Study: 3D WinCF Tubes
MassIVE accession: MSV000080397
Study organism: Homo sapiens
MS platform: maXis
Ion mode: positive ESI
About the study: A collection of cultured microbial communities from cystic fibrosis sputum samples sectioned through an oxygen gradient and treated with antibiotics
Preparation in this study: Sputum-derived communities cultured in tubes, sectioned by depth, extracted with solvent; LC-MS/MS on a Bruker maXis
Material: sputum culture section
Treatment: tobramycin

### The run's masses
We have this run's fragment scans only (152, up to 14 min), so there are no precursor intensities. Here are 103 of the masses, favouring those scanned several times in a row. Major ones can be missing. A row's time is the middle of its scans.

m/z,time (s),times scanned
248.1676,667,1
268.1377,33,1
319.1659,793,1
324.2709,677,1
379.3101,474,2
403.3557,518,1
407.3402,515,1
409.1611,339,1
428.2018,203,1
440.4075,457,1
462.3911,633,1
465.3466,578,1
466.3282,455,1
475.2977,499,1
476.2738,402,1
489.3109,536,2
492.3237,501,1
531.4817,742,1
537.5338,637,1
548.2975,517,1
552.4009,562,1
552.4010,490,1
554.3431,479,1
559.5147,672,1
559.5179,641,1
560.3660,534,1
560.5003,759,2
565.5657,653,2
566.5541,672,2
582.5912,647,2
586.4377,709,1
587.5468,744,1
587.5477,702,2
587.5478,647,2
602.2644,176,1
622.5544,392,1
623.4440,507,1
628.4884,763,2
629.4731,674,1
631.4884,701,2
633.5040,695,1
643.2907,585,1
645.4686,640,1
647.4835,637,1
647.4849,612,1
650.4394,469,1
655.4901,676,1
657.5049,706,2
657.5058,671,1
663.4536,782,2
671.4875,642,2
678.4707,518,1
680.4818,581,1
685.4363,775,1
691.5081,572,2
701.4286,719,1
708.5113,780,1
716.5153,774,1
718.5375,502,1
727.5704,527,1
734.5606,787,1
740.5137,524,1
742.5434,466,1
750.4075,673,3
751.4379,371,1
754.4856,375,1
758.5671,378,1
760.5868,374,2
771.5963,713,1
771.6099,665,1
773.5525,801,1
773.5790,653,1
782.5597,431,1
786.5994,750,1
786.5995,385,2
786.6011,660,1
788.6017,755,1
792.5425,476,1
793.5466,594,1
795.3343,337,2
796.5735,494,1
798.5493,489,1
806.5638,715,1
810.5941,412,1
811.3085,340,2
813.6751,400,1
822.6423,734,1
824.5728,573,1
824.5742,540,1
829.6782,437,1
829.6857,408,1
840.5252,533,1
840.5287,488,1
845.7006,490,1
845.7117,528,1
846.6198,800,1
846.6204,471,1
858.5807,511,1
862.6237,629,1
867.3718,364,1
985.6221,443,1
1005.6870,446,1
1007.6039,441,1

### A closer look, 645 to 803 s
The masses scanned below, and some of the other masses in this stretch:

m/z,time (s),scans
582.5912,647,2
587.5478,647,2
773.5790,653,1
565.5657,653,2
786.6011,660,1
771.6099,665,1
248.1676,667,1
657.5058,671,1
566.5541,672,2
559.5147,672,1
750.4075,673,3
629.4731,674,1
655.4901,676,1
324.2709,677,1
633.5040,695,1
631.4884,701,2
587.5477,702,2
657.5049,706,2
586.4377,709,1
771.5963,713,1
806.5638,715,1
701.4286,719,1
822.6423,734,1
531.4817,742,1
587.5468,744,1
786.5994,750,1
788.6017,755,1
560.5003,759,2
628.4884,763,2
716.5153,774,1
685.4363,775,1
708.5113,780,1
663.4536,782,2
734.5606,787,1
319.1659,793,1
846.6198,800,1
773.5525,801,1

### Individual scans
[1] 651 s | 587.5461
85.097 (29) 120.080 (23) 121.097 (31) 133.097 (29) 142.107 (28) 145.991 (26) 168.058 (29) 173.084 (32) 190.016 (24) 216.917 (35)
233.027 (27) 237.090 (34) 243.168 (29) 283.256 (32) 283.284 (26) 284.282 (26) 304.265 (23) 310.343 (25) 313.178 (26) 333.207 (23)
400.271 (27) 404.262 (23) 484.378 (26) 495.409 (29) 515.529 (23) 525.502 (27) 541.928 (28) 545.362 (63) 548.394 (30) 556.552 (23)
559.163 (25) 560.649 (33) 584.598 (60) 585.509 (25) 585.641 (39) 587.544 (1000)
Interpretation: Ion formula probably C36H72N2NaO2+. This ion alone may not settle the call.

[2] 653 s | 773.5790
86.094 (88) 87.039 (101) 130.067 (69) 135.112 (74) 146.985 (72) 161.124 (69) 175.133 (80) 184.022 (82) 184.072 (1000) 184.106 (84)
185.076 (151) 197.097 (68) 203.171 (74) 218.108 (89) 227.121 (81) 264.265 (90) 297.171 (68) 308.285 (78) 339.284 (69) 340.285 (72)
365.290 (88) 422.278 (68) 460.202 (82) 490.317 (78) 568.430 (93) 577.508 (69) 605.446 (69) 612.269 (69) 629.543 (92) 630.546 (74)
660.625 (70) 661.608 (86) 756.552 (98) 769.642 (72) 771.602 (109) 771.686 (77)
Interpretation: Fragment formulas: 756.552 C42H79NO8P+, 568.430 C29H63NO7P+, 184.022 C7H6NO5+. Ion C42H82N2O8P+, likely [M+NH4]+ of C42H78NO8P; structure open. Confidence 0.75. Likely class: Glycerophospholipids.

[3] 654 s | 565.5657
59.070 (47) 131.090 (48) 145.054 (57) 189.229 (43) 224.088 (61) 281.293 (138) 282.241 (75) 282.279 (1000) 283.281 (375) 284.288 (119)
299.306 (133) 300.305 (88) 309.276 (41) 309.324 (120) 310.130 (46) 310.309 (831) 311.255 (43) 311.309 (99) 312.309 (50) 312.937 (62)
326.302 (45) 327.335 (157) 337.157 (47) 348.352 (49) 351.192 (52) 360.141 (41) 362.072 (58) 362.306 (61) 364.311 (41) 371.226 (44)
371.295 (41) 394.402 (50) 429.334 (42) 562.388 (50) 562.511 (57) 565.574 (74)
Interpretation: Peaks explained: 327.335 C20H43N2O+, 310.309 C20H40NO+, 282.279 C18H36NO+, 281.293 C18H37N2+. Ion C36H73N2O2+, likely [M+H]+ of C36H72N2O2; structure open. Confidence 0.76.
Candidates for C36H72N2O2 [M+H]+, with the chance of each:
- N-[2-(hexadecanoylamino)ethyl]octadecanamide, CCCCCCCCCCCCCCCCCC(=O)NCCNC(=O)CCCCCCCCCCCCCCC 0.20
- N-[4-(hexadecanoylamino)butyl]hexadecanamide, CCCCCCCCCCCCCCCC(=O)NCCCCNC(=O)CCCCCCCCCCCCCCC 0.11
- something else 0.69

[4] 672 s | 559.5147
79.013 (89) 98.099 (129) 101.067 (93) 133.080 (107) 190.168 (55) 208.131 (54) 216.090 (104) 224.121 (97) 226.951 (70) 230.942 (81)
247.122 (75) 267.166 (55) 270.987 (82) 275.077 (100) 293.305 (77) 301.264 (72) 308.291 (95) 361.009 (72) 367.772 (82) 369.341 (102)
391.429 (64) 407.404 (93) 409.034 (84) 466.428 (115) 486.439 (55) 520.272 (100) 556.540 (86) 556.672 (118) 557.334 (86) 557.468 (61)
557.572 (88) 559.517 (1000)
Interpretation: Composition C34H68N2NaO2+; not identified further. This ion alone may not settle the call.

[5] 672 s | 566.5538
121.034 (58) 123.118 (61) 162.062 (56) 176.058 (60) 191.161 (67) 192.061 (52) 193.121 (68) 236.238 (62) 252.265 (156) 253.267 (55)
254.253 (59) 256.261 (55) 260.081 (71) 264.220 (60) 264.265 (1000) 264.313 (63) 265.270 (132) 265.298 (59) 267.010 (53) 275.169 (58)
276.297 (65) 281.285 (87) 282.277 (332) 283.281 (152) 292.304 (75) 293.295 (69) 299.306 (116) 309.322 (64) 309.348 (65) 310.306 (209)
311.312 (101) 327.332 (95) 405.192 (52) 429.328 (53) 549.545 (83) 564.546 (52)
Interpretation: Composition C36H72NO3+; not identified further. This scan alone may not settle the call. Some main peaks are unassigned, so the spectrum may be mixed.

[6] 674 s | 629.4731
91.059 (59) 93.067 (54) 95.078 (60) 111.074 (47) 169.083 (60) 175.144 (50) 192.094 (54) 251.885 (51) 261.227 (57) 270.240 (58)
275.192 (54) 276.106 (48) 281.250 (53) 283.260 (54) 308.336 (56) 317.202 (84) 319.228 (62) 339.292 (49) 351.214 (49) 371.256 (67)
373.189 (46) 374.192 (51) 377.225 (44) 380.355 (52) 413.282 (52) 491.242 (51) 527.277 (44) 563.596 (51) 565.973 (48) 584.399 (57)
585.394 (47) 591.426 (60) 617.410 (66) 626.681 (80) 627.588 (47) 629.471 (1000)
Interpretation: Ion formula probably C37H66NaO6+. This ion alone may not settle the call.

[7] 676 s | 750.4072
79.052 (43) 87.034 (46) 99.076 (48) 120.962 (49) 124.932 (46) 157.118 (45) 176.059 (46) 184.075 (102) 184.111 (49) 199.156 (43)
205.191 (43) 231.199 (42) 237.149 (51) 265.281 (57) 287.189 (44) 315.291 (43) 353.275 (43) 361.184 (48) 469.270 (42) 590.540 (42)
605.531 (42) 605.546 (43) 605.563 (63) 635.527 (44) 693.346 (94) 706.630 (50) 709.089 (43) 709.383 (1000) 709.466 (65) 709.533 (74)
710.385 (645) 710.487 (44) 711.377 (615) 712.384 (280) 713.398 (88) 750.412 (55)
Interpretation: Formula candidates: C39H60NO13+ 0.19.

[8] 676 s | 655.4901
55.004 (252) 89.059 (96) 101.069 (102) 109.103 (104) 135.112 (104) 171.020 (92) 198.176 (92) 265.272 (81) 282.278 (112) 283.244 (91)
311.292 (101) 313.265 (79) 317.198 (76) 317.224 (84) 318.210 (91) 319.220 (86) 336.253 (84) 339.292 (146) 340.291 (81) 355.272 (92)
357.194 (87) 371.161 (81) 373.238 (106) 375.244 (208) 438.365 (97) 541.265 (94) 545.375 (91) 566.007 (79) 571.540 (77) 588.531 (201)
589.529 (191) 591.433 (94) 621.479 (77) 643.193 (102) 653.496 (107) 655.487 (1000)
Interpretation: Ion formula probably C39H68NaO6+. This spectrum alone may not be enough to confirm it. Some main peaks are unassigned, so the spectrum may be mixed.

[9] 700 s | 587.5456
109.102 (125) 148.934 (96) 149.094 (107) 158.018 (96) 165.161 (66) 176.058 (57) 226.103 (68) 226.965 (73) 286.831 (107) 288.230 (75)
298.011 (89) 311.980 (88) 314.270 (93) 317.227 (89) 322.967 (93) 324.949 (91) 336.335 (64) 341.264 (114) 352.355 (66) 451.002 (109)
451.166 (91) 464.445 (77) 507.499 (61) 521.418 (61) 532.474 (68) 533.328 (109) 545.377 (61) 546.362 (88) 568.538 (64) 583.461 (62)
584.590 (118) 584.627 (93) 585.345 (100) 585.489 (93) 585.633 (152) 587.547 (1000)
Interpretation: Ion formula probably C36H72N2NaO2+. This ion alone may not settle the call.

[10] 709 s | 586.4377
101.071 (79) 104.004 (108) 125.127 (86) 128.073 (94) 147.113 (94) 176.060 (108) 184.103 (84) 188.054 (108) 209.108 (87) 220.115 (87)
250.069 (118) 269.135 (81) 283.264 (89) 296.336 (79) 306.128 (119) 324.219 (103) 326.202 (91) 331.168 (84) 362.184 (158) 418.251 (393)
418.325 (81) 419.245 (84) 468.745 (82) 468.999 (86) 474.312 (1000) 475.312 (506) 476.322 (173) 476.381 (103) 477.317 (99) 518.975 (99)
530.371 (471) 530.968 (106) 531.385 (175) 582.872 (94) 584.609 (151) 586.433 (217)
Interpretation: Losses from the precursor: C4H8 to 530.371. Ion formula probably C38H56N3O2+. This scan alone may not settle the call. Confidence 0.73.

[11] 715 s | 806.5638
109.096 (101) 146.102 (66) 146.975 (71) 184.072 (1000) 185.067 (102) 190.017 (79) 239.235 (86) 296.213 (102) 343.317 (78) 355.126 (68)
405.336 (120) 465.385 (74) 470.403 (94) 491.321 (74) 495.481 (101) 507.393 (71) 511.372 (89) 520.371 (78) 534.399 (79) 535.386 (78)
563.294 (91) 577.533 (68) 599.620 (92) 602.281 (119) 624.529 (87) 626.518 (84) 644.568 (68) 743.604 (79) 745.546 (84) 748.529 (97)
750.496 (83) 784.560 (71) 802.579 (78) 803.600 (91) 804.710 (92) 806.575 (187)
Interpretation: Ion C46H81NO8P+, likely [M+H]+ of C46H80NO8P; structure open. Confidence 0.80. Likely class: Glycerophospholipids. This scan alone may not settle the call.

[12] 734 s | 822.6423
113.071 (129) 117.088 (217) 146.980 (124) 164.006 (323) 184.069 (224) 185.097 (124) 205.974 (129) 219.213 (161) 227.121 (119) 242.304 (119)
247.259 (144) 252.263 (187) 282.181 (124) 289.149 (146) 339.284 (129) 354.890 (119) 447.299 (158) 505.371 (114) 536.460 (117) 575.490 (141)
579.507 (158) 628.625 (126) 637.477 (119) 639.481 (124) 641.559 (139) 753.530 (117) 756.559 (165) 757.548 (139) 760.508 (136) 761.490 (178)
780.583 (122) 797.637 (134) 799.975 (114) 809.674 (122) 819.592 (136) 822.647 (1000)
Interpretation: Ion formula probably C46H89NNaO9+. This ion alone may not settle the call.

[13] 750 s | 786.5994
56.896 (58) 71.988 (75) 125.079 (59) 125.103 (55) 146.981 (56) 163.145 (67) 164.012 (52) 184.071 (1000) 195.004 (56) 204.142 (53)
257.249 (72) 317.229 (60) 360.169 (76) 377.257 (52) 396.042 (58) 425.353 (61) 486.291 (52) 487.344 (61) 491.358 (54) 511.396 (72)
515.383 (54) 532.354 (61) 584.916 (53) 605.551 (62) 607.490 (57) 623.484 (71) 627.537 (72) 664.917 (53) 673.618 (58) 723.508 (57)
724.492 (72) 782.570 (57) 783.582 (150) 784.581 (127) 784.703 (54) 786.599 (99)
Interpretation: Fragment formulas: 627.537 C41H71O4+, 605.551 C39H73O4+. Ion formula probably C44H85NO8P+.

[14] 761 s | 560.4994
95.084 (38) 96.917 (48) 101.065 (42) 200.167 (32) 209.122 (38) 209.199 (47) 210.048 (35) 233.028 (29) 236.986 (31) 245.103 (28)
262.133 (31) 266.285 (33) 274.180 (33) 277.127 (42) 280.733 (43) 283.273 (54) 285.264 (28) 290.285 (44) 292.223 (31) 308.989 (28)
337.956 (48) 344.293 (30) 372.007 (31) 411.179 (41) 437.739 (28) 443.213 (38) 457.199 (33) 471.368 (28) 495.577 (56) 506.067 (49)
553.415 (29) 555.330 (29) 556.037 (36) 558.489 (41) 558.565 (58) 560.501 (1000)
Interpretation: Composition C34H67NNaO3+; not identified further. This ion alone may not settle the call.

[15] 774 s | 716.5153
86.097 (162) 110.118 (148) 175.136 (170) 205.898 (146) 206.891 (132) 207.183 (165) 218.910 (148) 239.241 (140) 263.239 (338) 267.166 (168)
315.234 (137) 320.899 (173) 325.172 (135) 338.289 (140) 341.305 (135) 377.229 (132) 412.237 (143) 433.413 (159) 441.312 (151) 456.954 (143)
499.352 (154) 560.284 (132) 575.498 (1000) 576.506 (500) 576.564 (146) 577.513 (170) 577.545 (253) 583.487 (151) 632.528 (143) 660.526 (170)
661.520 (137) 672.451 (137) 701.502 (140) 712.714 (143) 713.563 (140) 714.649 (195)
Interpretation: Losses from the precursor: C2H8NO4P to 575.498. A weak lead: PE 34:2, C39H74NO8P, [M+H]+. This scan alone may not settle the call. Confidence 0.63.

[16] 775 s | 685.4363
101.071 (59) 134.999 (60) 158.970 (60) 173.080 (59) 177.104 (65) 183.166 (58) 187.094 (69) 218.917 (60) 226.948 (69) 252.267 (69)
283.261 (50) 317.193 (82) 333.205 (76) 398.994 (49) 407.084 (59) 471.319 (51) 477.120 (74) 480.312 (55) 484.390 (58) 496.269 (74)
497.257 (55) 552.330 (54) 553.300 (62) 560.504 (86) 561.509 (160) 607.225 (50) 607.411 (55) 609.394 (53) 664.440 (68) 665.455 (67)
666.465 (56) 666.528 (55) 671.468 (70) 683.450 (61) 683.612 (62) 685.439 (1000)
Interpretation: Composition C42H63NaO4P+; not identified further. This ion alone may not settle the call.

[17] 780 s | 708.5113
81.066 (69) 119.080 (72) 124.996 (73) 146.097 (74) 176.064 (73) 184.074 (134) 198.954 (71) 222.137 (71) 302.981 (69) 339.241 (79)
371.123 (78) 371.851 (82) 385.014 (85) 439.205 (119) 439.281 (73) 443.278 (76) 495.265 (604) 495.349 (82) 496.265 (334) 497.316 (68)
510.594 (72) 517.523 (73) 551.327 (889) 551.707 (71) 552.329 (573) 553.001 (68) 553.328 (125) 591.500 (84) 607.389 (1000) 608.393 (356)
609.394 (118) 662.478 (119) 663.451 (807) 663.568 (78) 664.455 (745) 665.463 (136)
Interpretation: Losses from the precursor: C2H7N to 663.451. By mass alone: 119.080 C4H11N2O2+.

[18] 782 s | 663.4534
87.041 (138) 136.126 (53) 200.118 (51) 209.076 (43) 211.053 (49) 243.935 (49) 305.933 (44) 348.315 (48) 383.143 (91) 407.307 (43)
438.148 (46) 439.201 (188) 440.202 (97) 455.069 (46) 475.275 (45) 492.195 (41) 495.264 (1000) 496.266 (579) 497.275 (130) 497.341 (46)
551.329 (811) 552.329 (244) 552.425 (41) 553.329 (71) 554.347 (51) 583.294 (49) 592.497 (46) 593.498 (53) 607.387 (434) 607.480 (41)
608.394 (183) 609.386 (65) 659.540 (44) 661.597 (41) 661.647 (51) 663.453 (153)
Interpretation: Losses from the precursor: C4H8 to 607.387. [M+H]+ of C42H63O4P, probably Tris(2,4-di-tert-butylphenyl)phosphate, CC(C)(C)c1ccc(OP(=O)(Oc2ccc(C(C)(C)C)cc2C(C)(C)C)Oc2ccc(C(C)(C)C)cc2C(C)(C)C)c(C(C)(C)C)c1. Confidence 0.81. Likely class: Organic phosphoric acids and derivatives.
Candidates for C42H63O4P [M+H]+, with the chance of each:
- Tris(2,4-di-tert-butylphenyl)phosphate, CC(C)(C)c1ccc(OP(=O)(Oc2ccc(C(C)(C)C)cc2C(C)(C)C)Oc2ccc(C(C)(C)C)cc2C(C)(C)C)c(C(C)(C)C)c1 0.81
- something else 0.19

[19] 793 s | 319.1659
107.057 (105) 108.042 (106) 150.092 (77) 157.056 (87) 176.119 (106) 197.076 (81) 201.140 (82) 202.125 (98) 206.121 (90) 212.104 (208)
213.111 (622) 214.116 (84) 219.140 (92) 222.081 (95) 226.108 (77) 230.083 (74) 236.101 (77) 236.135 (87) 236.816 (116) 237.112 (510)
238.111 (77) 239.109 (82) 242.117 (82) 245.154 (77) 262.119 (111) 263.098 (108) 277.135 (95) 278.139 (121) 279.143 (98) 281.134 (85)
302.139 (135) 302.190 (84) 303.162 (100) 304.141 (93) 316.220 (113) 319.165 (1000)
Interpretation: Losses from the precursor: NH3 to 302.139. Formula candidates: C17H23N2O4+ 0.72; C14H27N2O4S+ 0.14. Assuming C17H23N2O4+: assigned product ions: 302.139 C17H20NO4+, 237.112 C13H17O4+, 213.111 C11H17O4+.

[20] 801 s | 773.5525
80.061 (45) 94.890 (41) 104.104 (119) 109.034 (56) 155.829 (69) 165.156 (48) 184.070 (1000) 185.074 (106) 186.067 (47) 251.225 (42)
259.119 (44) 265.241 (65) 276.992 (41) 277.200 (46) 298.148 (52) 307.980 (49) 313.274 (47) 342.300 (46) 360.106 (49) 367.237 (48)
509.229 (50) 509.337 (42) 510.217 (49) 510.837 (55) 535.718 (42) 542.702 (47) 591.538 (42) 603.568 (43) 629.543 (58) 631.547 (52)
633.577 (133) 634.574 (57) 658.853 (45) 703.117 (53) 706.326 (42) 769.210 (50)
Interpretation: Ion formula probably C42H79NO9P+. The selected precursor is its M+1 isotope peak.

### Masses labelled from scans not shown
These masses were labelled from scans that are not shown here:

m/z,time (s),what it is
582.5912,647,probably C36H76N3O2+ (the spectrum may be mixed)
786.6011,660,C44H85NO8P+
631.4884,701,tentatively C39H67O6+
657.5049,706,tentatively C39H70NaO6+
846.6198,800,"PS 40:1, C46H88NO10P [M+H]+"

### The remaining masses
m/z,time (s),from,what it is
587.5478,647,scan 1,tentatively C36H72N2NaO2+
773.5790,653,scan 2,probably C42H78NO8P [M+NH4]+
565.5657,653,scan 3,probably C36H72N2O2 [M+H]+
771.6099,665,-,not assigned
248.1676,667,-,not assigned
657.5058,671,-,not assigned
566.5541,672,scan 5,probably C36H72NO3+ (the spectrum may be mixed)
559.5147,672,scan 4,probably C34H68N2NaO2+
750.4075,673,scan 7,not assigned
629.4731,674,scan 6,tentatively C37H66NaO6+
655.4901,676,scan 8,tentatively C39H68NaO6+ (the spectrum may be mixed)
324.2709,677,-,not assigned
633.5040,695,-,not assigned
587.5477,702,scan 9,tentatively C36H72N2NaO2+
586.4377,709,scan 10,tentatively C38H56N3O2+
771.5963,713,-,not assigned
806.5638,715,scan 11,probably C46H80NO8P [M+H]+
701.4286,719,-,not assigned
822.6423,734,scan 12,tentatively C46H89NNaO9+
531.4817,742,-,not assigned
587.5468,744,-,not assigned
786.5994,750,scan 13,tentatively C44H85NO8P+
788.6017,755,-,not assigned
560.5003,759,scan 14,probably C34H67NNaO3+
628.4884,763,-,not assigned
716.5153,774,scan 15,"tentatively PE 34:2, C39H74NO8P [M+H]+"
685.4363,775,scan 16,probably C42H63NaO4P+
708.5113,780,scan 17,not assigned
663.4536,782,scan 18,"likely Tris(2,4-di-tert-butylphenyl)phosphate, C42H63O4P [M+H]+, usually a lab contaminant"
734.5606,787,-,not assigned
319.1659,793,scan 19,not assigned
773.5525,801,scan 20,perhaps an isotope peak of C42H79NO9P+